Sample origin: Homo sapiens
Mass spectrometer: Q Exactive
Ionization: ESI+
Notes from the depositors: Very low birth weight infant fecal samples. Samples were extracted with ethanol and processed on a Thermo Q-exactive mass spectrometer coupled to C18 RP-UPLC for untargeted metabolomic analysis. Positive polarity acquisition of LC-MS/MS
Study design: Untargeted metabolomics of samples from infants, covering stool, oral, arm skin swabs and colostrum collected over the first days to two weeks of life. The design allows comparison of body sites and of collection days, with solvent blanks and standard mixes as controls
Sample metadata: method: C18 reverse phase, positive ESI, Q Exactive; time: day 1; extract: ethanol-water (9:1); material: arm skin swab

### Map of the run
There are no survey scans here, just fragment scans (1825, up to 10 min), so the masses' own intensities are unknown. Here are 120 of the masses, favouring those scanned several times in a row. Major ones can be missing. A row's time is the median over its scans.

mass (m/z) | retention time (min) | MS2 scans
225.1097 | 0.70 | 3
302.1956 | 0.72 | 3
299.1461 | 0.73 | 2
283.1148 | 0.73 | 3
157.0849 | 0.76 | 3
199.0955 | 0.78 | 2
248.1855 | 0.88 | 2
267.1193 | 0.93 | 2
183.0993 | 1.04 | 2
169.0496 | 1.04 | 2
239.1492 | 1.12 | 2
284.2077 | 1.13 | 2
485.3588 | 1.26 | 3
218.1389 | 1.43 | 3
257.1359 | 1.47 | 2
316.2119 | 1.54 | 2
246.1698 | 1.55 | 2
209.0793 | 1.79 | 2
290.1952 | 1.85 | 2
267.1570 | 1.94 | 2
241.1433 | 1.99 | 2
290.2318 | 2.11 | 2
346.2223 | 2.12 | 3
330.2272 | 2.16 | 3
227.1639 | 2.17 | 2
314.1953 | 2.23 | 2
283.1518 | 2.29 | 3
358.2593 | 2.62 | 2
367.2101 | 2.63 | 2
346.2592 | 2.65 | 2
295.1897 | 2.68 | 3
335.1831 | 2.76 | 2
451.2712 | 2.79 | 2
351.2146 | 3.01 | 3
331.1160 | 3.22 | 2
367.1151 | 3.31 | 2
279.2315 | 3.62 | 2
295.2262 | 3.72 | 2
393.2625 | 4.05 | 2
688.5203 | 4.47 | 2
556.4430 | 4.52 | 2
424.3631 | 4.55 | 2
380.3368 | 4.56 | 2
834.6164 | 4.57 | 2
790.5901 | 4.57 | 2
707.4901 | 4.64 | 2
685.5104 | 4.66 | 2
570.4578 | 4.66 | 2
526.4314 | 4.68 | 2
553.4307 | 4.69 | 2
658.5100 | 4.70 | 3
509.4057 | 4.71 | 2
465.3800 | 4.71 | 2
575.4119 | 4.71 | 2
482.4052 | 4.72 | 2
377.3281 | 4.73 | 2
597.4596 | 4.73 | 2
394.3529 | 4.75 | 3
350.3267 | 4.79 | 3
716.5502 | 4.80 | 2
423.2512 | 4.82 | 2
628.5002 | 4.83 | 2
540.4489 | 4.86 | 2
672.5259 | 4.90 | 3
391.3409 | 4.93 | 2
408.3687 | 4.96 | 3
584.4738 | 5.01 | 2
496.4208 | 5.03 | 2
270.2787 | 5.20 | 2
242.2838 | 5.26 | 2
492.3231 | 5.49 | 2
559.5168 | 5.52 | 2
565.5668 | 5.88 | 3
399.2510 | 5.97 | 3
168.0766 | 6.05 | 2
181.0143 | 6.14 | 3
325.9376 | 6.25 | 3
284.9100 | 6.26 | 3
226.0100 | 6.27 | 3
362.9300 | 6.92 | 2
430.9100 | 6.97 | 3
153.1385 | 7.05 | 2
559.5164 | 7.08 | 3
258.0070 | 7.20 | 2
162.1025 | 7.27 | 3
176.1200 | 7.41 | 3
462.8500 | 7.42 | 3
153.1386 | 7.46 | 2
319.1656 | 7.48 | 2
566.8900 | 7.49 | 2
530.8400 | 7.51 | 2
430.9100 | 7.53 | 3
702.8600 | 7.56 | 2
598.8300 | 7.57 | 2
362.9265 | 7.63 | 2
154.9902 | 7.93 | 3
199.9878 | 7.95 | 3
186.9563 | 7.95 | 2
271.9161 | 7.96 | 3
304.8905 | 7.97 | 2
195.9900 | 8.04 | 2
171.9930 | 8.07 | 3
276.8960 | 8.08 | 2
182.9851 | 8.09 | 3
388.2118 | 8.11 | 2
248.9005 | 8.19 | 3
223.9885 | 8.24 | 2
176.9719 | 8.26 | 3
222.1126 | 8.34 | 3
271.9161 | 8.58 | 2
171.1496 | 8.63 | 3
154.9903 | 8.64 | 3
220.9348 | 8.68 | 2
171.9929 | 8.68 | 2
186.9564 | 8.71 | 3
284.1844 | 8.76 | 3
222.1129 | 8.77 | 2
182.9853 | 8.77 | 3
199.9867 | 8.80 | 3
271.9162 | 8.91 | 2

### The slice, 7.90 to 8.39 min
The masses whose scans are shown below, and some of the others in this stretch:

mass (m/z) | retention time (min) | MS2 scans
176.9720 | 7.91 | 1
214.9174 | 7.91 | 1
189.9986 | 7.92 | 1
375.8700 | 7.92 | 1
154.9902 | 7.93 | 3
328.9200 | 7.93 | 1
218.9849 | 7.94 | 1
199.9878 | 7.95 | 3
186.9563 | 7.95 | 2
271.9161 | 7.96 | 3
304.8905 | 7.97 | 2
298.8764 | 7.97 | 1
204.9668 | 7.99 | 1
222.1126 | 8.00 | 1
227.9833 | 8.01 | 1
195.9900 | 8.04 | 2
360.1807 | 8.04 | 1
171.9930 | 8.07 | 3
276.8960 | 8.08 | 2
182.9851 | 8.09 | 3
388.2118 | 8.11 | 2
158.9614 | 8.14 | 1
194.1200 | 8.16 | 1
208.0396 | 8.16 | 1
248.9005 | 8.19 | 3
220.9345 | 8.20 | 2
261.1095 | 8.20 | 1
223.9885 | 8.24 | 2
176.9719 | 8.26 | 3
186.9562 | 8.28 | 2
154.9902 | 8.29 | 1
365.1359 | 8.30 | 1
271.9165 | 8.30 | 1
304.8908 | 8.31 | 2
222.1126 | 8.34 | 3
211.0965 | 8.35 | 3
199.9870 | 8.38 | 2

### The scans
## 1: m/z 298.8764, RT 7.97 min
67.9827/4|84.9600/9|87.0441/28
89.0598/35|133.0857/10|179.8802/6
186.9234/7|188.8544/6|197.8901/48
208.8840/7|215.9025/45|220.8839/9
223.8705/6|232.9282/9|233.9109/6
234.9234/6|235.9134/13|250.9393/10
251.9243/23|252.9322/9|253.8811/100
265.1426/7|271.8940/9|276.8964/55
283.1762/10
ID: Likely inorganic or metal-containing ion.

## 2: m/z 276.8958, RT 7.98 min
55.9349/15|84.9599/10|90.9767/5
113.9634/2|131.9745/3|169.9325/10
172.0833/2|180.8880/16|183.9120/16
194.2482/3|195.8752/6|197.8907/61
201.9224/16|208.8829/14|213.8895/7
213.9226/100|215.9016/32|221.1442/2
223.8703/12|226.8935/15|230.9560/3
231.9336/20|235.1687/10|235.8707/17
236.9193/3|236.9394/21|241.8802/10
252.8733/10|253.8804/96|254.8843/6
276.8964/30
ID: Likely inorganic or metal-containing ion.

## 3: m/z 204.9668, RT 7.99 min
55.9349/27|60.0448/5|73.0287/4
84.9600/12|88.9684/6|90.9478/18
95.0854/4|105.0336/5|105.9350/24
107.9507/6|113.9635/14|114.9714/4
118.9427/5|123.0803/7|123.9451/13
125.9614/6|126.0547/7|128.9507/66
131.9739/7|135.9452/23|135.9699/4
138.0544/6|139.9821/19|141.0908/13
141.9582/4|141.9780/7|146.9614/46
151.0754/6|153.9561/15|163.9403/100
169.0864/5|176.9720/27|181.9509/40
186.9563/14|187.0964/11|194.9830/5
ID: Likely inorganic or metal-containing ion.

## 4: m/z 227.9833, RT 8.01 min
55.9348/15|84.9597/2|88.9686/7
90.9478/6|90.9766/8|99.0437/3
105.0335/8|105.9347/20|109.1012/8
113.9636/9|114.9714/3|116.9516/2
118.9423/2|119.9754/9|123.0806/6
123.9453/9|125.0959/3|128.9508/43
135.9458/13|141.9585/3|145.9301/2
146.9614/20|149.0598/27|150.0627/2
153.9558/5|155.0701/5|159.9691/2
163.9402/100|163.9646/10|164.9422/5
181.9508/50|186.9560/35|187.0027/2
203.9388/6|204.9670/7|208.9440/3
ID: Likely inorganic or metal-containing ion.

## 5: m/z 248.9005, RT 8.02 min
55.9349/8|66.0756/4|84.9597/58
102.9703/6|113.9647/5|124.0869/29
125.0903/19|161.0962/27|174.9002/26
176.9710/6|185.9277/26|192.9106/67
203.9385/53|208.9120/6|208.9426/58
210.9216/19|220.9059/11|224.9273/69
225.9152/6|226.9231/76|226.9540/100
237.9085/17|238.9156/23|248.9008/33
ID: Likely inorganic or metal-containing ion.

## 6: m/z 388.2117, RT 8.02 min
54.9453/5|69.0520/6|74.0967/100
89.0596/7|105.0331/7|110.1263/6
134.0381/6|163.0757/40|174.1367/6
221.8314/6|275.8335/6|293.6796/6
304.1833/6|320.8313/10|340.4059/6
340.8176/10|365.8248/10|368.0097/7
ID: Best ion formula, uncertain: C22H30NO5+. A better scan would help confirm this.
Peaks: 74.0967 C4H12N+ | 105.0331 C7H5O+ | 163.0757 C10H11O2+

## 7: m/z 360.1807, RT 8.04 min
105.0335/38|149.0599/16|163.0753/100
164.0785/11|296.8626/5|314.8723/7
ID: [M+NH4]+ of C20H22O5; best candidate, uncertain: Di(propylene glycol) dibenzoate, CC(COCC(C)OC(=O)c1ccccc1)OC(=O)c1ccccc1. Likely class: Benzene and substituted derivatives.
Candidates for C20H22O5 [M+NH4]+, with the chance of each: 0.62 Di(propylene glycol) dibenzoate, CC(COCC(C)OC(=O)c1ccccc1)OC(=O)c1ccccc1 | 0.14 2-(2-benzoyloxypropoxy)propyl benzoate, CC(COC(=O)c1ccccc1)OCC(C)OC(=O)c1ccccc1 | 0.06 2-(1-benzoyloxypropan-2-yloxy)propyl benzoate, CC(COC(=O)c1ccccc1)OC(C)COC(=O)c1ccccc1 | 0.04 3-(3-benzoyloxypropoxy)propyl benzoate, O=C(OCCCOCCCOC(=O)c1ccccc1)c1ccccc1 | 0.14 not listed
Peaks: 105.0335 C7H5O+ | 149.0599 C9H9O2+ | 163.0753 C10H11O2+ (C10H15NO3 lost)

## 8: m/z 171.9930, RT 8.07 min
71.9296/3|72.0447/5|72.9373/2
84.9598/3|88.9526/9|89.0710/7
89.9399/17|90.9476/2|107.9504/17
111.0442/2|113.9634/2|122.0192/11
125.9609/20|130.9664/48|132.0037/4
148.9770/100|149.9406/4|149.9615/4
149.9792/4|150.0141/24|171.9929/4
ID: Likely inorganic or metal-containing ion.

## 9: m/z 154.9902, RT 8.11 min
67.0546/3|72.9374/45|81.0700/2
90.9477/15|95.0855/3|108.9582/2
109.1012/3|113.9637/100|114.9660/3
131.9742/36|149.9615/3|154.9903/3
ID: Likely inorganic or metal-containing ion.

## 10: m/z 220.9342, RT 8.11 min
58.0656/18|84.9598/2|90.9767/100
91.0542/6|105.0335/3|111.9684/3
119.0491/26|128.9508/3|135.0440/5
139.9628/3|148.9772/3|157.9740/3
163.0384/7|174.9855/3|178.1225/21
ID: No annotation.

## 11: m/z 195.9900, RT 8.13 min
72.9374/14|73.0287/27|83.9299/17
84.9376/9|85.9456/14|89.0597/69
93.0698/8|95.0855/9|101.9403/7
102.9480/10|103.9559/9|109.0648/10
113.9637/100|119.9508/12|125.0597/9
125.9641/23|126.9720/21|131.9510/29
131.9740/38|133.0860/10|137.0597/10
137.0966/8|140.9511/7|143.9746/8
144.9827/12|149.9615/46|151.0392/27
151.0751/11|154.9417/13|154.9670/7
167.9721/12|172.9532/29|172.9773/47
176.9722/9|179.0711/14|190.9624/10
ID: Likely inorganic or metal-containing ion.

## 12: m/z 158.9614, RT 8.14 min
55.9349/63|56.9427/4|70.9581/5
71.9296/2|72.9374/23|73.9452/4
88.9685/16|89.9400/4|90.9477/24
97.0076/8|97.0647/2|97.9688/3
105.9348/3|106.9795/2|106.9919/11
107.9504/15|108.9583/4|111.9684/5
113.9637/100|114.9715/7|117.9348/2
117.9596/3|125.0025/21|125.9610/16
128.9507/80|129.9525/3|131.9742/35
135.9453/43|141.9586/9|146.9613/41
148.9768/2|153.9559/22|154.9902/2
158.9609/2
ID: Likely salt cluster ion.

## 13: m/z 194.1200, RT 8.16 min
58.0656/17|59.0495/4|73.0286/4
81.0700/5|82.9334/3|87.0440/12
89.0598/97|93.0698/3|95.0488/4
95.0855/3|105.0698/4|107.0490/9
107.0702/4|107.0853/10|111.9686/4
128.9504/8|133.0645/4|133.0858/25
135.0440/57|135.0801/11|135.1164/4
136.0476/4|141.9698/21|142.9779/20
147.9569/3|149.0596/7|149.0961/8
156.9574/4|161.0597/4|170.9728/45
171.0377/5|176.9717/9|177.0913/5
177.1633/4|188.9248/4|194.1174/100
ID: Ion C11H16NO2+, likely [M+H]+ of C11H15NO2; structure open.
Peaks: 58.0656 C3H8N+ (C8H8O2 lost) | 73.0286 C3H5O2+ (C8H11N lost) | 81.0700 C6H9+ (C5H7NO2 lost) | 87.0440 C4H7O2+ (C7H9N lost) | 105.0698 C8H9+ (C3H7NO2 lost) | 107.0490 C7H7O+ (C4H9NO lost) | 107.0853 C8H11+ (C3H5NO2 lost) | 133.0645 C9H9O+ (C2H7NO lost) | 135.0440 C8H7O2+ (C3H9N lost) | 135.0801 C9H11O+ (C2H5NO lost) | 135.1164 C10H15+ (CHNO2 lost) | 149.0596 C9H9O2+ (C2H7N lost) | 149.0961 C10H13O+ (CH3NO lost) | 177.0913 C11H13O2+ (NH3 lost) | 194.1174 C11H16NO2+ (precursor)

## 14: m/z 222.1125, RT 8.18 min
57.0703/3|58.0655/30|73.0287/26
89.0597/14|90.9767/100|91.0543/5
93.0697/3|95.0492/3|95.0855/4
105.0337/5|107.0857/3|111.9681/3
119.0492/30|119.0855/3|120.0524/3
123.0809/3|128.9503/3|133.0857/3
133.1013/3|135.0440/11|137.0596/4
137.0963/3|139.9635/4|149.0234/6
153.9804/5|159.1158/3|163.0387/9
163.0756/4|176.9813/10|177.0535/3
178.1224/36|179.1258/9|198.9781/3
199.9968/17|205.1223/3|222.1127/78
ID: Best ion formula, uncertain: C12H16NO3+.
Peaks: 58.0655 C3H8N+ (C9H8O3 lost) | 73.0287 C3H5O2+ (C9H11NO lost) | 91.0543 C7H7+ (C5H9NO3 lost) | 105.0337 C7H5O+ (C5H11NO2 lost) | 119.0492 C8H7O+ (C4H9NO2 lost) | 135.0440 C8H7O2+ (C4H9NO lost) | 149.0234 C8H5O3+ (C4H11N lost) | 163.0387 C9H7O3+ (C3H9N lost) | 178.1224 C11H16NO+ (CO2 lost) | 222.1127 C12H16NO3+ (precursor)

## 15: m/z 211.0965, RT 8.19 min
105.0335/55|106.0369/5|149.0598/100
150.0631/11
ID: Tentatively 2-(2-Hydroxyethoxy)ethyl benzoate, O=C(OCCOCCO)c1ccccc1 or a related isomer (C11H14O4, [M+H]+). Likely class: Benzene and substituted derivatives.
Candidates for C11H14O4 [M+H]+, with the chance of each: 0.45 2-(2-Hydroxyethoxy)ethyl benzoate, O=C(OCCOCCO)c1ccccc1 | 0.55 not listed
Peaks: 105.0335 C7H5O+ (C4H10O3 lost) | 149.0598 C9H9O2+ (C2H6O2 lost)

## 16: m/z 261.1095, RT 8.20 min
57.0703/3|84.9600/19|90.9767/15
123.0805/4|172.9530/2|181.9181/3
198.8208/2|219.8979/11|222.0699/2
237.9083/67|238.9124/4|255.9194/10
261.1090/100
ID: Ion formula C13H18NaO4+; adduct and structure open. Another ion of the same compound would help confirm this.

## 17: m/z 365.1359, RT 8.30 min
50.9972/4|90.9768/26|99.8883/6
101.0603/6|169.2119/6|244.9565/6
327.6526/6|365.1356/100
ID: Best ion formula, uncertain: C20H22NaO5+. A better scan would help confirm this.

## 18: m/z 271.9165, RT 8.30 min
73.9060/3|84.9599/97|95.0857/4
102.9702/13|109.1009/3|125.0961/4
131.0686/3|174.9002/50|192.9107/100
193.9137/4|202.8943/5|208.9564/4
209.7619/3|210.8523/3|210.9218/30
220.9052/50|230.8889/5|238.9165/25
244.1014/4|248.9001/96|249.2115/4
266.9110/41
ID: Likely inorganic or metal-containing ion.

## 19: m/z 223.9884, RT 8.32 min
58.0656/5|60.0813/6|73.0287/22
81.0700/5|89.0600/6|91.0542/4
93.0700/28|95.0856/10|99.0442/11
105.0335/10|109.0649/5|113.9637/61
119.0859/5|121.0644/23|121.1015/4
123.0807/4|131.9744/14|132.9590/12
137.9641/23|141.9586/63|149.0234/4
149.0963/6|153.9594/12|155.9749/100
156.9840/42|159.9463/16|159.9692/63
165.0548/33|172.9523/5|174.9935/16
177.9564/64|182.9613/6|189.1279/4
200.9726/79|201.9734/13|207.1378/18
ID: Likely inorganic or metal-containing ion.

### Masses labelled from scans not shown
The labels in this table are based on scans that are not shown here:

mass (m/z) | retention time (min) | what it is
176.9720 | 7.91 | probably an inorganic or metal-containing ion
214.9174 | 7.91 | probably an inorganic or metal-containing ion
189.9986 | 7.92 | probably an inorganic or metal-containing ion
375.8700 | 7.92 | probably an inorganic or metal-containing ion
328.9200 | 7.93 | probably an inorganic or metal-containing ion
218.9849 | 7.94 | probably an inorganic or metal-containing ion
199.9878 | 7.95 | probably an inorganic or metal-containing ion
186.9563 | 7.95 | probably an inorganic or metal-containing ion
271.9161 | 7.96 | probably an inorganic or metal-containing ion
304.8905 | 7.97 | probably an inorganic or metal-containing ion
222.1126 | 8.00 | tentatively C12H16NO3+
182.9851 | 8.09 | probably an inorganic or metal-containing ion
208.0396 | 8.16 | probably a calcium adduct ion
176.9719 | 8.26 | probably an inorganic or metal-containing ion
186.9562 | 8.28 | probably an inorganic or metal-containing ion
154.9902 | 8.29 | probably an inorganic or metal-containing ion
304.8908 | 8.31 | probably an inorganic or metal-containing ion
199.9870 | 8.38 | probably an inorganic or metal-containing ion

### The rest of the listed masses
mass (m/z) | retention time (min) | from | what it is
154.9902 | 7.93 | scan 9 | probably an inorganic or metal-containing ion
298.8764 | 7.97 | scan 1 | probably an inorganic or metal-containing ion
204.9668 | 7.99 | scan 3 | probably an inorganic or metal-containing ion
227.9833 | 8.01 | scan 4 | probably an inorganic or metal-containing ion
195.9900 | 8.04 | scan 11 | probably an inorganic or metal-containing ion
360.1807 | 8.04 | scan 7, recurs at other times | tentatively Di(propylene glycol) dibenzoate, C20H22O5 [M+NH4]+, usually a lab contaminant (perhaps background, or a peak's tail)
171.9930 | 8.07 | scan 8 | probably an inorganic or metal-containing ion
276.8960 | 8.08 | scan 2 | probably an inorganic or metal-containing ion
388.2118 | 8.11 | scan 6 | tentatively C22H30NO5+
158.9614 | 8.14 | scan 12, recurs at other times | probably a salt cluster ion (perhaps background, or a peak's tail)
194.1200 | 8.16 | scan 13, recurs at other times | probably C11H15NO2 [M+H]+ (perhaps background, or a peak's tail)
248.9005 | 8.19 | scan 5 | probably an inorganic or metal-containing ion
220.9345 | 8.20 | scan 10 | no label
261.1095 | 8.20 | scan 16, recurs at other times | probably C13H18NaO4+ (perhaps background, or a peak's tail)
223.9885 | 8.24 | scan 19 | probably an inorganic or metal-containing ion
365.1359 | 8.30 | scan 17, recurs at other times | tentatively C20H22NaO5+ (perhaps background, or a peak's tail)
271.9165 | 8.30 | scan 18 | probably an inorganic or metal-containing ion
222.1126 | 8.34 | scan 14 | tentatively C12H16NO3+
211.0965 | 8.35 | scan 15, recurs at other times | tentatively 2-(2-Hydroxyethoxy)ethyl benzoate or an isomer, C11H14O4 [M+H]+, usually a lab contaminant (perhaps background, or a peak's tail)